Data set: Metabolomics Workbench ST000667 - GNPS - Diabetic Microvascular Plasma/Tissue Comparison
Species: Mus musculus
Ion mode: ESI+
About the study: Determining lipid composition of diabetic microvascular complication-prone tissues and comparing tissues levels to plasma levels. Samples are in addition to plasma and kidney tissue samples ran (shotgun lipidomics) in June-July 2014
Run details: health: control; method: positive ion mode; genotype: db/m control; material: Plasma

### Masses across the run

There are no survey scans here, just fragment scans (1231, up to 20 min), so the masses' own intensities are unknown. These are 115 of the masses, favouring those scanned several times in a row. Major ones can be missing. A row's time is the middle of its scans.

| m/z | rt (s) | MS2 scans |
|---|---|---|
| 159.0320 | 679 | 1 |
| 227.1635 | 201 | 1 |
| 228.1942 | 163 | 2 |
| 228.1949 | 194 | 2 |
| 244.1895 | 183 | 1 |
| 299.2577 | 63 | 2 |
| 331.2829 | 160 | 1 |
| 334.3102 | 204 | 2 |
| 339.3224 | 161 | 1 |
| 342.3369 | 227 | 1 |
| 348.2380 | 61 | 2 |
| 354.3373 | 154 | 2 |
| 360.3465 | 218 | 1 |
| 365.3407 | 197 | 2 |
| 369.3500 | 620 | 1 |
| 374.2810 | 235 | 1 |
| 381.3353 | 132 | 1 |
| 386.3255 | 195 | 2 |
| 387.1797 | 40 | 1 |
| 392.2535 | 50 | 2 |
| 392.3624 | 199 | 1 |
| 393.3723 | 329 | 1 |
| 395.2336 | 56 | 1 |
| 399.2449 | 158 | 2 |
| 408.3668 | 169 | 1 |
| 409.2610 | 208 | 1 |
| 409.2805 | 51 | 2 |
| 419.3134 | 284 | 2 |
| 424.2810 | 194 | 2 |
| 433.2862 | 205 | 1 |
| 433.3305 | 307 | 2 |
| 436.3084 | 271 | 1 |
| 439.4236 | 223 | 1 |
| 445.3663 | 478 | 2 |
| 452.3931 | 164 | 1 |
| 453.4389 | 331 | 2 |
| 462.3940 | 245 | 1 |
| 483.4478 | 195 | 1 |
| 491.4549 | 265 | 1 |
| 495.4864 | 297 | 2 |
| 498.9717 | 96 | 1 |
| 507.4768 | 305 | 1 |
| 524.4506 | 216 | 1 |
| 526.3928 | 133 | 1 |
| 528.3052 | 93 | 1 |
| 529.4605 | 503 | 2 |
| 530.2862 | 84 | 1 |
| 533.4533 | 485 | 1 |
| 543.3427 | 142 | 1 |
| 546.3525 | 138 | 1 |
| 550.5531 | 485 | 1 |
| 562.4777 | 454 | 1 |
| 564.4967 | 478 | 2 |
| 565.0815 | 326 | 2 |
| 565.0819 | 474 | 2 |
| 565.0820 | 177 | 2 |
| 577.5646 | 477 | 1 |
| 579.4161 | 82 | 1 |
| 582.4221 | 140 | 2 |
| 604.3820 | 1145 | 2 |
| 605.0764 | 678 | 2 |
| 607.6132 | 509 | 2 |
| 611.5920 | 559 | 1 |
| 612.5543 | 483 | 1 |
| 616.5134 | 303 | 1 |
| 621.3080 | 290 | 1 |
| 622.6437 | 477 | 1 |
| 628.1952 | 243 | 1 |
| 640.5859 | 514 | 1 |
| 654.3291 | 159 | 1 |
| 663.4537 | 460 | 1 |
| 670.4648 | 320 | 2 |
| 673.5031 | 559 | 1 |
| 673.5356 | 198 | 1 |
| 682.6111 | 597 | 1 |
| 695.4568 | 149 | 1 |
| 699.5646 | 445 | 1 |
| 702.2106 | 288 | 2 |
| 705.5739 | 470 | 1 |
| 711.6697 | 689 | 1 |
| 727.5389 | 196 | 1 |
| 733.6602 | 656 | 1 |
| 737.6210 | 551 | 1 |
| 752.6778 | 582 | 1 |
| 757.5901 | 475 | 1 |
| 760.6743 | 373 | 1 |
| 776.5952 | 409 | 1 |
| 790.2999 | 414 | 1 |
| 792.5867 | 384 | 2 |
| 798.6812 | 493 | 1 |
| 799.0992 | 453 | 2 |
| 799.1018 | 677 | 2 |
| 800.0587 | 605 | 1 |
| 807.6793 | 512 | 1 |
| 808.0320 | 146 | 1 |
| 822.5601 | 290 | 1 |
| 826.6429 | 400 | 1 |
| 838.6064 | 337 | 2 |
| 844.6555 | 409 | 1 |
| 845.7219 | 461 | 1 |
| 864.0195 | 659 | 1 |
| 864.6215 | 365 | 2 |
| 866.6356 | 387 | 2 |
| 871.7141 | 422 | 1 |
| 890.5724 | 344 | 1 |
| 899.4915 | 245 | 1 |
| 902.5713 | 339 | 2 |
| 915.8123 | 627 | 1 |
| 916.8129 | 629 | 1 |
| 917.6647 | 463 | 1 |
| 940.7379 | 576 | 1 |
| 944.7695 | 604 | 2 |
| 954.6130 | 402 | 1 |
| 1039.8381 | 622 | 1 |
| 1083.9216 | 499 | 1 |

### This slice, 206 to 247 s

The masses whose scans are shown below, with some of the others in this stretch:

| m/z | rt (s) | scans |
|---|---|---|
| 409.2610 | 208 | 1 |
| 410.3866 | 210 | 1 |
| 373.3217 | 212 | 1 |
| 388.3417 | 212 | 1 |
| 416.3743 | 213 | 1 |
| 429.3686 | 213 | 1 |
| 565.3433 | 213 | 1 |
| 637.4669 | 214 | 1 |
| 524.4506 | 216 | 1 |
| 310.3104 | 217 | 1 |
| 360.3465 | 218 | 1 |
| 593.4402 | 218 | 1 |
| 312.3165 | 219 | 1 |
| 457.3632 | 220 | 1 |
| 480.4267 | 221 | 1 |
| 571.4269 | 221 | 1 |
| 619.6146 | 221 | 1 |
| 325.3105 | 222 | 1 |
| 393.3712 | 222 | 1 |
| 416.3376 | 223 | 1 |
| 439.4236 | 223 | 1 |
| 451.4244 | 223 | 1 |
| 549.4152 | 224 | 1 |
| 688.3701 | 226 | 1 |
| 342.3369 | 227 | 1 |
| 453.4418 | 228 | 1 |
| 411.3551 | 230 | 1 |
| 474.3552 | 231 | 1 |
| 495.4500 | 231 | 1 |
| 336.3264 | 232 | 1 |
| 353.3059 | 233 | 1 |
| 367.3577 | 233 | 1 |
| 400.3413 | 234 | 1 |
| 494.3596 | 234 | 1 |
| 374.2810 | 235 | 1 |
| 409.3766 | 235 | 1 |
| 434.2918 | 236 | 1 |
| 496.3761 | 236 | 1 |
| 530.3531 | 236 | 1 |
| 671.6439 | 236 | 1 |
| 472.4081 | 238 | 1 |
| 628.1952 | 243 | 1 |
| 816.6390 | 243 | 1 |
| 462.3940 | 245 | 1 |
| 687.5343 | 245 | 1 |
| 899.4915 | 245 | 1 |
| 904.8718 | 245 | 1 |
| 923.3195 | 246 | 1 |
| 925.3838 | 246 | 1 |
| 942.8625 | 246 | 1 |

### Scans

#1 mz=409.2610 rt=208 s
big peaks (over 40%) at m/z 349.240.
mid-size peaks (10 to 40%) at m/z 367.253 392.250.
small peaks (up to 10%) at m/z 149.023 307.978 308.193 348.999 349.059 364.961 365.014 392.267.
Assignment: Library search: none. Formula: undetermined. Mass differences fit C2H2O to 367.253, C2H4O2 to 349.240.

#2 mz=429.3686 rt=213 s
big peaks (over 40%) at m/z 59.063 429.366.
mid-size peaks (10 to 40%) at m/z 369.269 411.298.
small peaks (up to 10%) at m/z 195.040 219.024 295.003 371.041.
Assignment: The ion is C24H49N2O4+. This ion alone may not settle the call. Much of the strong signal is not assigned to this ion.

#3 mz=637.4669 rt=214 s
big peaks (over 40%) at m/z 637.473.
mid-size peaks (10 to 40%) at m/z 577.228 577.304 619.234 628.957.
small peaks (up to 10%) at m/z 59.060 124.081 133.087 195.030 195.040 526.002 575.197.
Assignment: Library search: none. Formula: undetermined. By mass alone: 133.087 C6H13O3+, 59.060 C2H7N2+.

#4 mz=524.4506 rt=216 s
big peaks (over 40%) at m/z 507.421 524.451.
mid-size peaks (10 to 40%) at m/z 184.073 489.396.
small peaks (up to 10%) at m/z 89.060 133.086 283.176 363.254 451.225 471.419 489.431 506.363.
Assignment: Best ion formula, uncertain: C28H62NO7+. This spectrum alone may not be enough to confirm it.

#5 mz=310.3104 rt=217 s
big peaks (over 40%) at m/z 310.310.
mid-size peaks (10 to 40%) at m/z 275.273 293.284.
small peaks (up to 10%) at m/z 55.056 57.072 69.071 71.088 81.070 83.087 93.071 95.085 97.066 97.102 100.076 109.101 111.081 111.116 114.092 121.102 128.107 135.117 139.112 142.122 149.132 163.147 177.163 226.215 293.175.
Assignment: Tentatively the lipid FA 20:1 amide (C20H39NO, [M+H]+). Estimated probability 0.61.
Peak assignments:
81.070: C6H9+
95.085: C7H11+
97.066: C6H9O+
97.102: C7H13+
100.076: C5H10NO+
109.101: C8H13+
111.081: C7H11O+
111.116: C8H15+
114.092: C6H12NO+
121.102: C9H13+
128.107: C7H14NO+
135.117: C10H15+
139.112: C9H15O+
142.122: C8H16NO+
149.132: C11H17+
275.273: C20H35+ (H2O + NH3 lost)
293.284: C20H37O+ (NH3 lost)
310.310: C20H40NO+ precursor

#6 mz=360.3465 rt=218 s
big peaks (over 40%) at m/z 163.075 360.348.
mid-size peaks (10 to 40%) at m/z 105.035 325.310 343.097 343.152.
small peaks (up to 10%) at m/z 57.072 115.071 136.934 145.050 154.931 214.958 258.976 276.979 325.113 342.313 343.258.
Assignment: Best ion formula, uncertain: C21H46NO3+.

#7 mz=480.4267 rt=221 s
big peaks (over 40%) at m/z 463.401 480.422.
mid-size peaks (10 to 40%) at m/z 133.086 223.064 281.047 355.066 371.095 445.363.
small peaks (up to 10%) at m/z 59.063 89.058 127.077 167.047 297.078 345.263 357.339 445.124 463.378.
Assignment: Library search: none. Formula: undetermined. Mass differences fit NH3 to 463.401.

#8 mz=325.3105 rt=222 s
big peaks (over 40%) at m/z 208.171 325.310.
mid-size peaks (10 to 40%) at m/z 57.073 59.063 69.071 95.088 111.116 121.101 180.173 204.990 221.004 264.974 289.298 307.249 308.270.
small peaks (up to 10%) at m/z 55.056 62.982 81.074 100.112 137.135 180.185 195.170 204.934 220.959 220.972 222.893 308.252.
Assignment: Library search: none. Formula: undetermined. By mass alone: 121.101 C9H13+, 100.112 C6H14N+.

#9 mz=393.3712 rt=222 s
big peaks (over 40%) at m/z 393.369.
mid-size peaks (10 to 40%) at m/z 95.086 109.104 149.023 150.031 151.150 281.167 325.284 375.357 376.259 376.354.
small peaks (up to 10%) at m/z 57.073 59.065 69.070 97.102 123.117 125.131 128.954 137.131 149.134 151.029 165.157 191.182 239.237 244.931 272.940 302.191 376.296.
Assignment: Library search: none. Formula: undetermined. By mass alone: 123.117 C9H15+, 97.102 C7H13+, 95.086 C7H11+, 69.070 C5H9+.

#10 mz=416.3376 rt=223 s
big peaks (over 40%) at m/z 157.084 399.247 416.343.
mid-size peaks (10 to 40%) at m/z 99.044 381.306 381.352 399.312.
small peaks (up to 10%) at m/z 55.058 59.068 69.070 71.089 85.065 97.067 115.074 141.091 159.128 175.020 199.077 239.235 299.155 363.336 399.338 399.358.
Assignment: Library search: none. Formula: undetermined. Mass differences fit NH3 to 399.312. By mass alone: 69.070 C5H9+.

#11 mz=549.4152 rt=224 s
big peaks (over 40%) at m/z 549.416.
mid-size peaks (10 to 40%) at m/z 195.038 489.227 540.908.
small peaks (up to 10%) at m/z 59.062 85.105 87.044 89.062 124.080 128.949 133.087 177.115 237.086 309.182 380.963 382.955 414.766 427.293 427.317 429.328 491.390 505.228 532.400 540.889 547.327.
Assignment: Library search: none. Formula: undetermined. By mass alone: 133.087 C6H13O3+, 87.044 C4H7O2+.

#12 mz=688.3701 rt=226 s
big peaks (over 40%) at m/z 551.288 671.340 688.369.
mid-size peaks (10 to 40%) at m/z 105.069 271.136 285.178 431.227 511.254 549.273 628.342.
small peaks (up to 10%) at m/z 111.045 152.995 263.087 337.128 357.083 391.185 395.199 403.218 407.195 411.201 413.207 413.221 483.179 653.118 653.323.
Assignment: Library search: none. Formula: undetermined.

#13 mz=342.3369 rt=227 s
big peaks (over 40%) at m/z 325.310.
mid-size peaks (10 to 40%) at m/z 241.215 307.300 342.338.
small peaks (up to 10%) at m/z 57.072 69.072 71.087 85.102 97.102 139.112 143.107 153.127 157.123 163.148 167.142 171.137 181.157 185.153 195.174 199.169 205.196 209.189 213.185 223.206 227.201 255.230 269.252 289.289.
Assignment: The ion is C21H44NO2+. Estimated probability 0.99.
Peak assignments:
85.102: C6H13+
97.102: C7H13+
139.112: C9H15O+
143.107: C8H15O2+
153.127: C10H17O+
157.123: C9H17O2+
163.148: C12H19+
185.153: C11H21O2+
199.169: C12H23O2+
213.185: C13H25O2+
227.201: C14H27O2+
241.215: C15H29O2+
289.289: C21H37+ (2 H2O + NH3 lost)
307.300: C21H39O+ (H2O + NH3 lost)
325.310: C21H41O2+ (NH3 lost)
342.338: C21H44NO2+ precursor
Structure candidates for C21H40O2 [M+NH4]+, most likely first:
10-[(1R,2S)-2-octylcyclopropyl]decanoic acid, CCCCCCCCC1CC1CCCCCCCCCC(=O)O (0.10)
other (0.90)

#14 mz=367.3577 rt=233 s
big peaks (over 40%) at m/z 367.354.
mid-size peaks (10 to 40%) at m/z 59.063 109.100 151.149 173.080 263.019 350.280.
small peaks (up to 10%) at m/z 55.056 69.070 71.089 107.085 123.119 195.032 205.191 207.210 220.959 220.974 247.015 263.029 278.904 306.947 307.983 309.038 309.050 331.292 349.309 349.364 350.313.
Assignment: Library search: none. Formula: undetermined. By mass alone: 151.149 C11H19+, 69.070 C5H9+.

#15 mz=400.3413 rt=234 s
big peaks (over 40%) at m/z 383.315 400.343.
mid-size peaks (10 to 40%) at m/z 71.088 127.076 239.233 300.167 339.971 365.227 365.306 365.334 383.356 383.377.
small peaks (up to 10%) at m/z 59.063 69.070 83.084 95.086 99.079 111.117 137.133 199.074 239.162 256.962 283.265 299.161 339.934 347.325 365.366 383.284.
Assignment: The ion is C23H46NO4+. Estimated probability 0.96.
Peak assignments:
69.070: C5H9+
95.086: C7H11+
111.117: C8H15+
127.076: C7H11O2+
137.133: C10H17+
283.265: C18H35O2+
365.306: C23H41O3+ (H2O + NH3 lost)
383.315: C23H43O4+ (NH3 lost)
400.343: C23H46NO4+ precursor

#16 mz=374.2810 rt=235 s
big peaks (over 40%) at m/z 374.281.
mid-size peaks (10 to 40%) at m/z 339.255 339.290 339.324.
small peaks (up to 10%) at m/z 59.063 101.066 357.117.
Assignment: The ion is C22H41KNO+. This ion alone may not settle the call.

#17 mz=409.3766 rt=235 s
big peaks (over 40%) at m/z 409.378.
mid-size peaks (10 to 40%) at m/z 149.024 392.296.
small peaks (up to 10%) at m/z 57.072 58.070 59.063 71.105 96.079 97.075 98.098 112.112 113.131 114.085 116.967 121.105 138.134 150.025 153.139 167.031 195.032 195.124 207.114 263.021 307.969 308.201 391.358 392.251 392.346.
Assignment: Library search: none. Formula: undetermined. By mass alone: 153.139 C9H17N2+, 112.112 C7H14N+.

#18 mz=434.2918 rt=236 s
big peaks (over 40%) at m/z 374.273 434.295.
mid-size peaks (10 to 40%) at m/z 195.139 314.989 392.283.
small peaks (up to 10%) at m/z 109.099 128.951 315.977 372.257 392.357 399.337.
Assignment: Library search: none. Tentative formulas, best first: C22H44NO5S+, score 0.18. Mass differences fit C2H2O to 392.283, C2H4O2 to 374.273.

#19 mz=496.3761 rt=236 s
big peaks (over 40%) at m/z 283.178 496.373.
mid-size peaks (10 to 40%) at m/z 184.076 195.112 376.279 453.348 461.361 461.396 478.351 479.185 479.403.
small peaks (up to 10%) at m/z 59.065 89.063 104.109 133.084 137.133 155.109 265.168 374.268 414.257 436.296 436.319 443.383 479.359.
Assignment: C25H55NO6P+; most likely C25H54NO6P as [M+H]+. No structure assigned.

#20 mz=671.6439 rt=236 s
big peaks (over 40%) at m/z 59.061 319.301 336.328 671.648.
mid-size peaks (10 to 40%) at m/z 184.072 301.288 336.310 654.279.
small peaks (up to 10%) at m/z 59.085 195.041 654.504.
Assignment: Best ion formula, uncertain: C44H83N2O2+. Estimated probability 0.70.
Peak assignments:
59.061: C2H7N2+
59.085: C4H11+
301.288: C22H37+
319.301: C22H39O+
336.328: C22H42NO+
671.648: C44H83N2O2+ precursor

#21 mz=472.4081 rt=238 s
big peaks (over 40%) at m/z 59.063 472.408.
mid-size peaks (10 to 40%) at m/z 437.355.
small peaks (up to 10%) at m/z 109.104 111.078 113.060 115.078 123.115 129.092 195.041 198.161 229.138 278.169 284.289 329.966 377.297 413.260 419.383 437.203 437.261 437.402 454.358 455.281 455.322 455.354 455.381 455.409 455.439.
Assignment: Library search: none. Formula: undetermined. Mass differences fit NH3 to 455.381. By mass alone: 113.060 C6H9O2+.

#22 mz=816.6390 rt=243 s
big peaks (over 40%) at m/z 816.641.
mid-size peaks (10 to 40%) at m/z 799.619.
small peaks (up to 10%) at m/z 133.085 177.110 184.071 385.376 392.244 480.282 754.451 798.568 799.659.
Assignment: Best ion formula, uncertain: C42H90NO13+. This spectrum alone may not be enough to confirm it. Estimated probability 0.55.
Peak assignments:
392.244: C22H34NO5+
799.619: C42H87O13+ (NH3 lost)
816.641: C42H90NO13+ precursor
Structure candidates for C42H86O13 [M+NH4]+, most likely first:
CCCCCCCCCCCCCCCCCCOCCOCCOCCOCCOCCOCCOCCOCCOCCOCCOCCOCCO (0.21)
other (0.79)

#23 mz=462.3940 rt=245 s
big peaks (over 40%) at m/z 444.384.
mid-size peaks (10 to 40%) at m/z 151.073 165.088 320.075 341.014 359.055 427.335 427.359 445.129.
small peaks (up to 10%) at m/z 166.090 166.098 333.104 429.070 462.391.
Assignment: The ion is C29H52NO3+.

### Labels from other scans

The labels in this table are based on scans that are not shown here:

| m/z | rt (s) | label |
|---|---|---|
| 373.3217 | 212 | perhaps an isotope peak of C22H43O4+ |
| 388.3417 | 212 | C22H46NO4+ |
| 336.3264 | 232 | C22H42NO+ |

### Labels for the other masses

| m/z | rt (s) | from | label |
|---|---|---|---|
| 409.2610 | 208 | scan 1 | unknown |
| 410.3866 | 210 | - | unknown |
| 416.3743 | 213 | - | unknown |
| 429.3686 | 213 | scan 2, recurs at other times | probably C24H49N2O4+ (the spectrum may be mixed) (perhaps background, or a peak's tail) |
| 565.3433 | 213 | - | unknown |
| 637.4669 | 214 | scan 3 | unknown |
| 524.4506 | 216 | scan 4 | tentatively C28H62NO7+ |
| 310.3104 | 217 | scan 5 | tentatively FA 20:1 amide, C20H39NO [M+H]+ |
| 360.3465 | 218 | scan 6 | tentatively C21H46NO3+ |
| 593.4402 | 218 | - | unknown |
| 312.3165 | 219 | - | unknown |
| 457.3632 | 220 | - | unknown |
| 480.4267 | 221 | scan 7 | unknown |
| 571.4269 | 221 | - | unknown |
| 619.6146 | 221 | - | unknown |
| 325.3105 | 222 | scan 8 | unknown |
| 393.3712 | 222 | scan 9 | unknown |
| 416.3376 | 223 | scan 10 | unknown |
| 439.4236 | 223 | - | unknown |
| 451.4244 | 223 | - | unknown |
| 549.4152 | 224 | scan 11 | unknown |
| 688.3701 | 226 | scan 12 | unknown |
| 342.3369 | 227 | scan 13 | C21H44NO2+ |
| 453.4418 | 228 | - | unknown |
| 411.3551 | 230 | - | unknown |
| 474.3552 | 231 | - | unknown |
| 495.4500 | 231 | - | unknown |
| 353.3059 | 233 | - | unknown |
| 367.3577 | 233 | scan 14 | unknown |
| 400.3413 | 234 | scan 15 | C23H46NO4+ |
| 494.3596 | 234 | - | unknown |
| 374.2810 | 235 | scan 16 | probably C22H41KNO+ |
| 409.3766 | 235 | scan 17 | unknown |
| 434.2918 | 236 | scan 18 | unknown |
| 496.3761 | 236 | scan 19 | probably C25H54NO6P [M+H]+ |
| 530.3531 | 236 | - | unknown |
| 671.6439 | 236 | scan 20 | tentatively C44H83N2O2+ |
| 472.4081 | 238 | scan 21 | unknown |
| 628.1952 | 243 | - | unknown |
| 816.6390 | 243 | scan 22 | tentatively C42H90NO13+ |
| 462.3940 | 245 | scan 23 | probably C29H52NO3+ |
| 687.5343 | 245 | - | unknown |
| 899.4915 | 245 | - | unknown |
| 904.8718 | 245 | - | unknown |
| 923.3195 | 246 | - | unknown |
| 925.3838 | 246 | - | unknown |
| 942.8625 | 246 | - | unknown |